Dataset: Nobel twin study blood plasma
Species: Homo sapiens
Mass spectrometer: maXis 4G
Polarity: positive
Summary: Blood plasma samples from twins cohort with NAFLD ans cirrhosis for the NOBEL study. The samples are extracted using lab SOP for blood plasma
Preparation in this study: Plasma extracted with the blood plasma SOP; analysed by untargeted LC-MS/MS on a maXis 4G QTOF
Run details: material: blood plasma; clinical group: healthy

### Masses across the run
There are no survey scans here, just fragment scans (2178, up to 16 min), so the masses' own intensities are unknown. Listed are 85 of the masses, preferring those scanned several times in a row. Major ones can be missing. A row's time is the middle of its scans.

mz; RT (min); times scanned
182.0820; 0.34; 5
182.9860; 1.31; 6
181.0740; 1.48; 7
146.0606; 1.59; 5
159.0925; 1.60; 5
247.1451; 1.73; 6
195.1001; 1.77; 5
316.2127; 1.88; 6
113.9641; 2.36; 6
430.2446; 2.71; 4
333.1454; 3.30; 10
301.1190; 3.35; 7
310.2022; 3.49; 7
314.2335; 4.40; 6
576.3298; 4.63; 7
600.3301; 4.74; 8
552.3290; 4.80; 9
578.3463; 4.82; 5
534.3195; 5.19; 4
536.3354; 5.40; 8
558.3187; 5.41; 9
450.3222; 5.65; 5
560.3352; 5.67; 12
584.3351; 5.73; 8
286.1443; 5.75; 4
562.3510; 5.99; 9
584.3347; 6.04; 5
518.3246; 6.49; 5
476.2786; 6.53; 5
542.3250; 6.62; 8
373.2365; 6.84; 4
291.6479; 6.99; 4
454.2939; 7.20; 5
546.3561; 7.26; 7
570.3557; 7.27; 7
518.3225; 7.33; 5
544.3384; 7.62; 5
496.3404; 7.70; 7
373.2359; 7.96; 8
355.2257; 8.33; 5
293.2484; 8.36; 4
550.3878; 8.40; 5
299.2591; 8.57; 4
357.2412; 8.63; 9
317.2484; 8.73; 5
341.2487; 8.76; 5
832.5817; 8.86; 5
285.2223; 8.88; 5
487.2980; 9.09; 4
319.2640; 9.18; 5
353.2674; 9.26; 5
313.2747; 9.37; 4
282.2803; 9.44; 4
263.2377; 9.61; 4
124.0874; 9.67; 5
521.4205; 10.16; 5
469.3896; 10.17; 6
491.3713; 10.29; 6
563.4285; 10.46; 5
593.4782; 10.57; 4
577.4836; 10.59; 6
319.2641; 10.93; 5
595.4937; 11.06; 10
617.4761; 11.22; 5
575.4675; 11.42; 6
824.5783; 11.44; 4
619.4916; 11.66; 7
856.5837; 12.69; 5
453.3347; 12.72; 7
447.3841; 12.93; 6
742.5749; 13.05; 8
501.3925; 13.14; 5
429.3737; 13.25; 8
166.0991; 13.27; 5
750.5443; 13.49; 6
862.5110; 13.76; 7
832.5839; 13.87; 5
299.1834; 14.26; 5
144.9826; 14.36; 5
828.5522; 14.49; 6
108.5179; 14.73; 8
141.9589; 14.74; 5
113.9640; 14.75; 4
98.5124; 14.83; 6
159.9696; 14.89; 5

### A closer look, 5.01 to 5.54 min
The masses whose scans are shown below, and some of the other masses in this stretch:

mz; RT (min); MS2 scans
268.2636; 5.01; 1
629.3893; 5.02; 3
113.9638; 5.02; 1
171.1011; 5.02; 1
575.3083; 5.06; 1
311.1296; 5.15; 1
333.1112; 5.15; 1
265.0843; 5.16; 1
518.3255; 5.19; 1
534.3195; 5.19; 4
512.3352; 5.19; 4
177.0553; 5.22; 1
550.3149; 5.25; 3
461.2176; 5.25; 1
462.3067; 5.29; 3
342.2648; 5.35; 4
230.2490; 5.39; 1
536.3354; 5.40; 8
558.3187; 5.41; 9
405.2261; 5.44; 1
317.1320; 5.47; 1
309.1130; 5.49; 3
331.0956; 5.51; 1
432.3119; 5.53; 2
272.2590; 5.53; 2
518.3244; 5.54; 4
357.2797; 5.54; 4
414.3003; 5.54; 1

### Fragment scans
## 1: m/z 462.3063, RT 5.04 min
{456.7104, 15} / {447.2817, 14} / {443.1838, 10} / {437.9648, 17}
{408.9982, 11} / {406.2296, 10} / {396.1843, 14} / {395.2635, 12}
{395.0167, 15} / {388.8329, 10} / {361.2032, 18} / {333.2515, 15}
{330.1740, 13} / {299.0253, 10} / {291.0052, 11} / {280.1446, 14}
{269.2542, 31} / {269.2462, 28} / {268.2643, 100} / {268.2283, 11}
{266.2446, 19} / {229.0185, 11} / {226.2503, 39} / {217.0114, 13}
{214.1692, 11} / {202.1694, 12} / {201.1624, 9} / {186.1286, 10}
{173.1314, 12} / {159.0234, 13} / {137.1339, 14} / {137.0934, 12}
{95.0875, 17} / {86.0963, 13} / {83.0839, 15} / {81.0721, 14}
Low-mass fragments fit 137.1339 C10H17+, 86.0963 C5H12N+. No formula scored well. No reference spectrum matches.

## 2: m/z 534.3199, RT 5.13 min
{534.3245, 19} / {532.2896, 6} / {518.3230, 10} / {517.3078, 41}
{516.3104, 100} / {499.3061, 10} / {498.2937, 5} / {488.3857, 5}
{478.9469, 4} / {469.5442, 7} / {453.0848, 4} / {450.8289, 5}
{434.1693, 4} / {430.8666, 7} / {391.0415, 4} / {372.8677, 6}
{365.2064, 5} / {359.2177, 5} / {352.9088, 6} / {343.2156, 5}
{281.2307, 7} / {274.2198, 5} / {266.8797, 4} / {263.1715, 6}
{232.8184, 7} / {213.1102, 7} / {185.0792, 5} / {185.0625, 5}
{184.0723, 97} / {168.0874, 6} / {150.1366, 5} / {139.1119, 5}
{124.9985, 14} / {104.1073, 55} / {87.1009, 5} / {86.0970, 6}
Probably PC 18:2, C26H48NO8P, as [M+H]+. Confidence 0.85.
Annotated peaks:
  m/z 534.3245 C26H49NO8P+ (precursor)
  m/z 516.3104 C26H47NO7P+ (H2O lost)
  m/z 499.3061 C26H46NO6P+•
  m/z 359.2177 C15H36O7P+ (C11H13NO lost)
  m/z 168.0874 C5H14NO5+
  m/z 139.1119 C9H15O+
  m/z 104.1073 C5H14NO+
  m/z 86.0970 C5H12N+

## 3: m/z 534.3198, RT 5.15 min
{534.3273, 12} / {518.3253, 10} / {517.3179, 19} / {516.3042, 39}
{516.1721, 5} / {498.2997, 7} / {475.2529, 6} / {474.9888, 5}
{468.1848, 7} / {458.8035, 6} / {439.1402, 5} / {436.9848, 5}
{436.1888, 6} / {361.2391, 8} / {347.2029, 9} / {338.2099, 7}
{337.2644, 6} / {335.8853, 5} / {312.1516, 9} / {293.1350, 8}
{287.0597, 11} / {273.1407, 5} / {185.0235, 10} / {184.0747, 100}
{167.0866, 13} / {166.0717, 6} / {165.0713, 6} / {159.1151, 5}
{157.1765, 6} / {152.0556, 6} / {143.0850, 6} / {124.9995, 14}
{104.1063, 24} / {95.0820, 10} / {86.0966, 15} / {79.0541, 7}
Tentative composition C24H50NNaO8P+. Confidence 0.88. Class: Glycerophospholipids. Another ion of the same compound would help confirm this.
Annotated peaks:
  m/z 516.3042 C24H48NNaO7P+ (H2O lost)
  m/z 361.2391 C22H33O4+
  m/z 338.2099 C15H33NO5P+ (C9H17NaO3 lost)
  m/z 167.0866 C13H11+
  m/z 166.0717 C5H12NO5+
  m/z 165.0713 C13H9+
  m/z 152.0556 C4H10NO5+
  m/z 143.0850 C11H11+
  m/z 104.1063 C5H14NO+
  m/z 86.0966 C5H12N+
  m/z 79.0541 C6H7+

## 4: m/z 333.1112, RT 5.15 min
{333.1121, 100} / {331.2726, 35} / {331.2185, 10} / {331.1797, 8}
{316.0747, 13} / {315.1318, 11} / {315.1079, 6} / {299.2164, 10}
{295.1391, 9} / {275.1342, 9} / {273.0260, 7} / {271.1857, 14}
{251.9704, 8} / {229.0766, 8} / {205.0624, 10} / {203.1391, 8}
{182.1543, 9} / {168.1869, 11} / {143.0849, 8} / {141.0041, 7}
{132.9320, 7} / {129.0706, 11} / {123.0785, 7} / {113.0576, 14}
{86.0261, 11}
Tentative composition C19H18NaO4+. Another ion of the same compound would help confirm this.

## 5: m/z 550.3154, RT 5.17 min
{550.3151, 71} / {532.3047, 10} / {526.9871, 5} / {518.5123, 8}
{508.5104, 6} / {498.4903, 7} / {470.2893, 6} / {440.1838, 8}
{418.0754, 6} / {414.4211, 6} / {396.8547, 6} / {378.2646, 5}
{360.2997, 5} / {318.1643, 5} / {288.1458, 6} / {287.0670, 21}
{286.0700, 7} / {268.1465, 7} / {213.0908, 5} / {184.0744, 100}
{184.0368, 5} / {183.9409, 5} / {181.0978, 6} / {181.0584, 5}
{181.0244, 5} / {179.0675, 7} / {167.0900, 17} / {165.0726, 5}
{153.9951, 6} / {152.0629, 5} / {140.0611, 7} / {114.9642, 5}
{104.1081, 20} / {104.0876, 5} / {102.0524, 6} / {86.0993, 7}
Tentative composition C26H49NO9P+. Confidence 0.83. Class: Glycerophospholipids.
Annotated peaks:
  m/z 550.3151 C26H49NO9P+ (precursor)
  m/z 532.3047 C26H47NO8P+ (H2O lost)
  m/z 470.2893 C21H45NO8P+ (C5H4O lost)
  m/z 378.2646 C22H36NO4+
  m/z 288.1458 C13H22NO6+
  m/z 287.0670 C12H16O6P+
  m/z 184.0744 C5H15NO4P+
  m/z 184.0368 C4H11NO5P+
  m/z 104.1081 C5H14NO+

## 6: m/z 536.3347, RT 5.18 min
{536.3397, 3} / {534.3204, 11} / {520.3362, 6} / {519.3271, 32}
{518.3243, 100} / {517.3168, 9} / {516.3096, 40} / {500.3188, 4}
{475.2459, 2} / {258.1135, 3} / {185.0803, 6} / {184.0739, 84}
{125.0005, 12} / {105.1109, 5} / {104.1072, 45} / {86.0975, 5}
Ion C26H51NO8P+, likely [M+H]+ of C26H50NO8P; structure open. Confidence 0.80. Class: Glycerophospholipids.
Annotated peaks:
  m/z 536.3397 C26H51NO8P+ (precursor)
  m/z 518.3243 C26H49NO7P+ (H2O lost)
  m/z 185.0803 C9H13O4+
  m/z 184.0739 C5H15NO4P+
  m/z 125.0005 C2H6O4P+
  m/z 104.1072 C5H14NO+
  m/z 86.0975 C5H12N+

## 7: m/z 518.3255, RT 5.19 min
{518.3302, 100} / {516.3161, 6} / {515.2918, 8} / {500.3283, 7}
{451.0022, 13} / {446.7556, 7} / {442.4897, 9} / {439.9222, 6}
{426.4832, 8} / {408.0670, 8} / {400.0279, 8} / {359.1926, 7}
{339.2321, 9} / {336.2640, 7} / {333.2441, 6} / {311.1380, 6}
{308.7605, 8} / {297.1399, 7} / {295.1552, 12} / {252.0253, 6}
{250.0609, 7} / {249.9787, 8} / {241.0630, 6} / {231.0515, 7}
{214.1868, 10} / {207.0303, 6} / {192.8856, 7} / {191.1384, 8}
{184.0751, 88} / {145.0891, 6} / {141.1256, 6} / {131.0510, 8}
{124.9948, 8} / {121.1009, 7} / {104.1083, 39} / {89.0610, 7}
LPC 18:3, C26H48NO7P, [M+H]+; lysophosphatidylcholine by its class-specific fragments.
Annotated peaks:
  m/z 518.3302 C26H49NO7P+ (precursor)
  m/z 333.2441 C21H33O3+
  m/z 241.0630 C11H14O4P+
  m/z 121.1009 C9H13+
  m/z 104.1083 C5H14NO+

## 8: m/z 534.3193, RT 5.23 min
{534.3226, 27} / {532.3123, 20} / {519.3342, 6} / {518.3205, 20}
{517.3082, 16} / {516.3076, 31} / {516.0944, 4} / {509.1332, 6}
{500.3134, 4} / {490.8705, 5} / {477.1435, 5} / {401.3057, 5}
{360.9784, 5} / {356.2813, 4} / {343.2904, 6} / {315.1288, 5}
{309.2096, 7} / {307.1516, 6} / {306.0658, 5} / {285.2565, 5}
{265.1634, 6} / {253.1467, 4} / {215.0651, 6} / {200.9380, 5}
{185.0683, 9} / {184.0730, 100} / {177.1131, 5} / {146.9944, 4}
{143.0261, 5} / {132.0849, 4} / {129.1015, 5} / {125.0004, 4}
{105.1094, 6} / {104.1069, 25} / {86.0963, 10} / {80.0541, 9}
The ion is C26H49NO8P+. Confidence 0.92. Class: Glycerophospholipids.
Annotated peaks:
  m/z 534.3226 C26H49NO8P+ (precursor)
  m/z 516.3076 C26H47NO7P+ (H2O lost)
  m/z 356.2813 C20H38NO4+ (C6H11O4P lost)
  m/z 285.2565 C21H33+
  m/z 184.0730 C5H15NO4P+
  m/z 177.1131 C8H17O4+
  m/z 125.0004 C2H6O4P+
  m/z 104.1069 C5H14NO+
  m/z 86.0963 C5H12N+

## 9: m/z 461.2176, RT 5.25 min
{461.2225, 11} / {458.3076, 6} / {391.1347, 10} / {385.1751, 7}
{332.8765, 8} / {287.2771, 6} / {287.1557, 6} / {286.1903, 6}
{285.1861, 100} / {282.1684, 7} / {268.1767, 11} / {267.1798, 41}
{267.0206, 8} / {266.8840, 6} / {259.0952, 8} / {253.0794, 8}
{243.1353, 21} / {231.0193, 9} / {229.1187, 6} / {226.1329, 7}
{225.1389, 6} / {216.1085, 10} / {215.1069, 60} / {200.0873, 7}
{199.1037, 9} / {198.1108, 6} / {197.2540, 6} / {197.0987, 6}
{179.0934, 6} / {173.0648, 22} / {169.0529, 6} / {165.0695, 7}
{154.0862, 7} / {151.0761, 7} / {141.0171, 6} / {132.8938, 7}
The ion is C25H33O8+. Confidence 0.90.
Annotated peaks:
  m/z 461.2225 C25H33O8+ (precursor)
  m/z 285.1861 C19H25O2+ (C6H8O6 lost)
  m/z 215.1069 C14H15O2+
  m/z 165.0695 C13H9+
  m/z 151.0761 C9H11O2+

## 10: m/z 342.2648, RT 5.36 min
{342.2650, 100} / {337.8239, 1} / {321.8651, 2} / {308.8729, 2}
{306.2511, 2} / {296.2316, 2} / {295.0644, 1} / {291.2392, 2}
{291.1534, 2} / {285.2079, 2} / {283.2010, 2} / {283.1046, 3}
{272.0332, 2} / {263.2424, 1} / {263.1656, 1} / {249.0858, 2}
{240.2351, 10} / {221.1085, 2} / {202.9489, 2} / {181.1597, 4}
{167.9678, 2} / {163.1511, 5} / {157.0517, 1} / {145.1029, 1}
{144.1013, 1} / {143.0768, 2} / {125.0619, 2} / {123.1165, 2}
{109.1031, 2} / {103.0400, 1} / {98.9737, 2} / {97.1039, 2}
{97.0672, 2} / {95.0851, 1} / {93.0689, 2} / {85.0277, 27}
The ion is C19H36NO4+. Confidence 0.97. Class: Fatty Acyls.
Annotated peaks:
  m/z 342.2650 C19H36NO4+ (precursor)
  m/z 285.2079 C16H29O4+ (C3H7N lost)
  m/z 181.1597 C12H21O+ (C7H15NO3 lost)
  m/z 144.1013 C7H14NO2+ (C12H22O2 lost)
  m/z 123.1165 C9H15+
  m/z 103.0400 C4H7O3+
  m/z 95.0851 C7H11+
  m/z 93.0689 C7H9+
  m/z 85.0277 C4H5O2+

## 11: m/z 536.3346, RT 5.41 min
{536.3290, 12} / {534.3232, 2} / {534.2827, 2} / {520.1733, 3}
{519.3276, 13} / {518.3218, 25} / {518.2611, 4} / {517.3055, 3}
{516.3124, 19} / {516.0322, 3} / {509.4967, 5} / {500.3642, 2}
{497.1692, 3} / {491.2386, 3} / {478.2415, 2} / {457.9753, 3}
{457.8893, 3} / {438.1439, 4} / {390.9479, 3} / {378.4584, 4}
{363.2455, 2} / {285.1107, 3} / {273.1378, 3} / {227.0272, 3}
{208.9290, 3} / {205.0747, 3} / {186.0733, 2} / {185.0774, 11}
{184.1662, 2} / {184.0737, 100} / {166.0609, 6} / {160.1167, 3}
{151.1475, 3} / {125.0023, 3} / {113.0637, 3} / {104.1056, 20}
Ion C26H51NO8P+, likely [M+H]+ of C26H50NO8P; structure open. Confidence 0.91. Class: Glycerophospholipids.
Annotated peaks:
  m/z 518.3218 C26H49NO7P+ (H2O lost)
  m/z 184.0737 C5H15NO4P+

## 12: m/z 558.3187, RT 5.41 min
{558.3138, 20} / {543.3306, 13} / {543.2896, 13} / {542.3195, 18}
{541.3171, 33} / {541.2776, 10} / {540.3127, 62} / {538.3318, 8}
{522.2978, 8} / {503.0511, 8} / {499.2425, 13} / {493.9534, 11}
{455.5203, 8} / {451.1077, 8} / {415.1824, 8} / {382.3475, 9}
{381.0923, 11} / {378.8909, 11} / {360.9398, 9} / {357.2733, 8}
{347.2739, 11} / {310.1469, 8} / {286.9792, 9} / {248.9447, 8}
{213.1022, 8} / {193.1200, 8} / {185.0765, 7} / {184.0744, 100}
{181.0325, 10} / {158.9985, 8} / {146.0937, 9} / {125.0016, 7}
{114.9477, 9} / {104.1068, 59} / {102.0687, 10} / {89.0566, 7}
This mass peaks at the same time as that of scan 6, and the two masses fit one molecule, C26H50NO8P, as [M+H]+ there and [M+Na]+ here. That would make the ion C26H50NNaO8P+.
Annotated peaks:
  m/z 558.3138 C26H50NNaO8P+ (precursor)
  m/z 499.2425 C23H41NaO8P+ (C3H9N lost)
  m/z 382.3475 C25H45NNa+ (CH5O8P lost)
  m/z 193.1200 C10H18NaO2+
  m/z 146.0937 C8H13NNa+
  m/z 104.1068 C5H14NO+

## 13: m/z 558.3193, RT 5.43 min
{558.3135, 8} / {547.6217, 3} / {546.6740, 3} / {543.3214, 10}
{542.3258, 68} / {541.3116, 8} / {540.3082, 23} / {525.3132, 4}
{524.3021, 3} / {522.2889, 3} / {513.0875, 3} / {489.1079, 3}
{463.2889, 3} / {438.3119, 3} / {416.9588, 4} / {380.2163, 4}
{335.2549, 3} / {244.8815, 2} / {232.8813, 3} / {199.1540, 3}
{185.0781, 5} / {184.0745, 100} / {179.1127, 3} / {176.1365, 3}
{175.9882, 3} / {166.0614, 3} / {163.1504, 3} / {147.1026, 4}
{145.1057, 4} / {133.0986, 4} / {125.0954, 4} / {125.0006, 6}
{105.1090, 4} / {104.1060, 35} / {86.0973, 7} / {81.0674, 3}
This mass peaks at the same time as that of scan 6, and together they fit one molecule, C26H50NO8P, as [M+H]+ there and [M+Na]+ here. That would make the ion C26H50NNaO8P+.
Annotated peaks:
  m/z 558.3135 C26H50NNaO8P+ (precursor)
  m/z 540.3082 C26H48NNaO7P+ (H2O lost)
  m/z 86.0973 C5H12N+

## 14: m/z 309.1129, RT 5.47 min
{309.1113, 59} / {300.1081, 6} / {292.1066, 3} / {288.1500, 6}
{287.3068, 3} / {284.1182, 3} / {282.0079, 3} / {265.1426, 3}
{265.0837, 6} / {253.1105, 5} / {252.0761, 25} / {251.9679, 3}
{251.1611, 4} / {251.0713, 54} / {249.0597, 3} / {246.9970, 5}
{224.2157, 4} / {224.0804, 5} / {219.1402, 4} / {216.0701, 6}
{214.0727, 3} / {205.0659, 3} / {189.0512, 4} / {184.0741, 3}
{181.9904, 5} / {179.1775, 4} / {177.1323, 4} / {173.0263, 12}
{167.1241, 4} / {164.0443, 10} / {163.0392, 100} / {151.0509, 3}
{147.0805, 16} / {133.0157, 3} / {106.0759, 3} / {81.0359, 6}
Ion C19H17O4+, likely [M+H]+ of C19H16O4; structure open. Confidence 0.98. Class: Coumarins and derivatives.
Possible structures for C19H16O4 [M+H]+ (probability):
  Warfarin, CC(=O)CC(c1ccccc1)c1c(O)oc2ccccc2c1=O: 27%
  4-hydroxy-3-(3-hydroxy-1-phenylbut-3-enyl)chromen-2-one, C=C(O)CC(c1ccccc1)c1c(O)c2ccccc2oc1=O: 7%
  3-hydroxy-4-(3-oxo-1-phenylbutyl)chromen-2-one, CC(=O)CC(c1ccccc1)c1c(O)c(=O)oc2ccccc12: 4%
  other: 62%
Annotated peaks:
  m/z 309.1113 C19H17O4+ (precursor)
  m/z 251.0713 C16H11O3+ (C3H6O lost)
  m/z 163.0392 C9H7O3+ (C10H10O lost)
  m/z 147.0805 C10H11O+ (C9H6O3 lost)

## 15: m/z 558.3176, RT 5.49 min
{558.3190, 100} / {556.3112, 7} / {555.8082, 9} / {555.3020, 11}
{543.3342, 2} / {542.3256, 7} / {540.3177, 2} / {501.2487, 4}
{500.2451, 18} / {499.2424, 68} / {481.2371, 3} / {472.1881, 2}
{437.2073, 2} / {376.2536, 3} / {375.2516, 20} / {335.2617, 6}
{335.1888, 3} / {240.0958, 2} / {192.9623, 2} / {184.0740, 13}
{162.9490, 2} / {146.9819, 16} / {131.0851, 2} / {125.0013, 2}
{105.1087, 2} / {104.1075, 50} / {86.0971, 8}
This mass peaks at the same time as that of scan 6, and together they fit one molecule, C26H50NO8P, as [M+H]+ there and [M+Na]+ here. Lipid PC 18:1 (C26H50NO8P, [M+Na]+); chains and positions are not fixed. Confidence 0.93.
Annotated peaks:
  m/z 558.3190 C26H50NNaO8P+ (precursor)
  m/z 499.2424 C23H41NaO8P+ (C3H9N lost)
  m/z 146.9819 C2H5NaO4P+
  m/z 104.1075 C5H14NO+
  m/z 86.0971 C5H12N+

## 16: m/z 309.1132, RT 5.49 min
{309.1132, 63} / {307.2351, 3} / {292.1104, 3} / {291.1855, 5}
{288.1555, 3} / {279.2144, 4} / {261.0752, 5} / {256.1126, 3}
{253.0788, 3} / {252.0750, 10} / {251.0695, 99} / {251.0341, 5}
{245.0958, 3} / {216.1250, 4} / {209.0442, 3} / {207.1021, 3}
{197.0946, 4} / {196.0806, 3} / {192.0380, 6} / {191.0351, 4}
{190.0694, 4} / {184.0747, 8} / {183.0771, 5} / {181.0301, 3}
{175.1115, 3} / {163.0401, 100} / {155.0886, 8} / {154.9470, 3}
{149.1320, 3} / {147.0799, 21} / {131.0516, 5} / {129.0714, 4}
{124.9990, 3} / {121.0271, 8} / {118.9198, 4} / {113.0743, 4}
Ion C19H17O4+, likely [M+H]+ of C19H16O4; structure open. Confidence 0.95.
Annotated peaks:
  m/z 309.1132 C19H17O4+ (precursor)
  m/z 251.0695 C16H11O3+ (C3H6O lost)
  m/z 191.0351 C10H7O4+ (C9H10 lost)
  m/z 163.0401 C9H7O3+ (C10H10O lost)
  m/z 147.0799 C10H11O+ (C9H6O3 lost)
  m/z 129.0714 C10H9+ (C9H8O4 lost)

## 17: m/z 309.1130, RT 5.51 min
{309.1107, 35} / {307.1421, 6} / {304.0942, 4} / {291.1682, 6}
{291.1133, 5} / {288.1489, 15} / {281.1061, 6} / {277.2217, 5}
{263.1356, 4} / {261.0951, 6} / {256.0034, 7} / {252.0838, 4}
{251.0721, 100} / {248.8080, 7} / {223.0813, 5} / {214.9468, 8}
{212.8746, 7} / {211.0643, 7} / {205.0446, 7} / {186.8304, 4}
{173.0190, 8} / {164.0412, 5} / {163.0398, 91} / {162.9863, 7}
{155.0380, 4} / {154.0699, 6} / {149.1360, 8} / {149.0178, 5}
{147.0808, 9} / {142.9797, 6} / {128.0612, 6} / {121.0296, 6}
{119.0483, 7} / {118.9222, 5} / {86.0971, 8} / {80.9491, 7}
Ion C19H17O4+, likely [M+H]+ of C19H16O4; structure open. Confidence 0.96. Class: Coumarins and derivatives.
Possible structures for C19H16O4 [M+H]+ (probability):
  Warfarin, CC(=O)CC(c1ccccc1)c1c(O)oc2ccccc2c1=O: 25%
  4-hydroxy-3-(3-hydroxy-1-phenylbut-3-enyl)chromen-2-one, C=C(O)CC(c1ccccc1)c1c(O)c2ccccc2oc1=O: 3%
  3-hydroxy-4-(3-oxo-1-phenylbutyl)chromen-2-one, CC(=O)CC(c1ccccc1)c1c(O)c(=O)oc2ccccc12: 3%
  other: 69%
Annotated peaks:
  m/z 309.1107 C19H17O4+ (precursor)
  m/z 251.0721 C16H11O3+ (C3H6O lost)
  m/z 163.0398 C9H7O3+ (C10H10O lost)
  m/z 147.0808 C10H11O+ (C9H6O3 lost)
  m/z 121.0296 C7H5O2+ (C12H12O2 lost)
  m/z 119.0483 C8H7O+ (C11H10O3 lost)

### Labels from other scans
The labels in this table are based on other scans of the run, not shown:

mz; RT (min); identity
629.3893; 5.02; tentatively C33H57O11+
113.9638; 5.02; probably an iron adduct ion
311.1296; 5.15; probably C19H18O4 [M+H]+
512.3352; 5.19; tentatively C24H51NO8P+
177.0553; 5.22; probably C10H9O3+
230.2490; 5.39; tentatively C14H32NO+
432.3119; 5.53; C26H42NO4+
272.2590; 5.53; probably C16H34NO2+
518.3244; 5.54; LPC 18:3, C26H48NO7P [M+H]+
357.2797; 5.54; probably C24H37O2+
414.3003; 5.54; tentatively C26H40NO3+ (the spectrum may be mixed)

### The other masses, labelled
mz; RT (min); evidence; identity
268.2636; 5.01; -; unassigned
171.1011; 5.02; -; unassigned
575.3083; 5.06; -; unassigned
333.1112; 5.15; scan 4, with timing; probably [M+Na]+ of the molecule that gives 311.1296 (C19H18O4)
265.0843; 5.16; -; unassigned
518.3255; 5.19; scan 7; LPC 18:3, C26H48NO7P [M+H]+
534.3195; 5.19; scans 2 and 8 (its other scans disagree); likely PC 18:2, C26H48NO8P [M+H]+
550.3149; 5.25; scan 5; tentatively C26H49NO9P+
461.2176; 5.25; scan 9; C25H33O8+
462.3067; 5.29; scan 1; unassigned
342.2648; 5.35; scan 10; C19H36NO4+
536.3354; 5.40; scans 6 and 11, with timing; probably [M+H]+ of the molecule that gives 558.3187 (PC 18:1)
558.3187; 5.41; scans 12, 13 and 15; PC 18:1, C26H50NO8P [M+Na]+
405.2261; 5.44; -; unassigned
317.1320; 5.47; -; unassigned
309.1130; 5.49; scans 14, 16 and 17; probably C19H16O4 [M+H]+
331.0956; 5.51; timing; probably [M+Na]+ of the molecule that gives 309.1130 (C19H16O4)

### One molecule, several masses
- At 5.15 min, 2 masses probably come from one molecule, C19H18O4: 311.1296 [M+H]+ and 333.1112 [M+Na]+.
- At 5.41 min, 2 masses probably come from one molecule, PC 18:1 (C26H50NO8P): 558.3187 [M+Na]+ and 536.3354 [M+H]+.
- At 5.49 min, 2 masses probably come from one molecule, C19H16O4: 309.1130 [M+H]+ and 331.0956 [M+Na]+.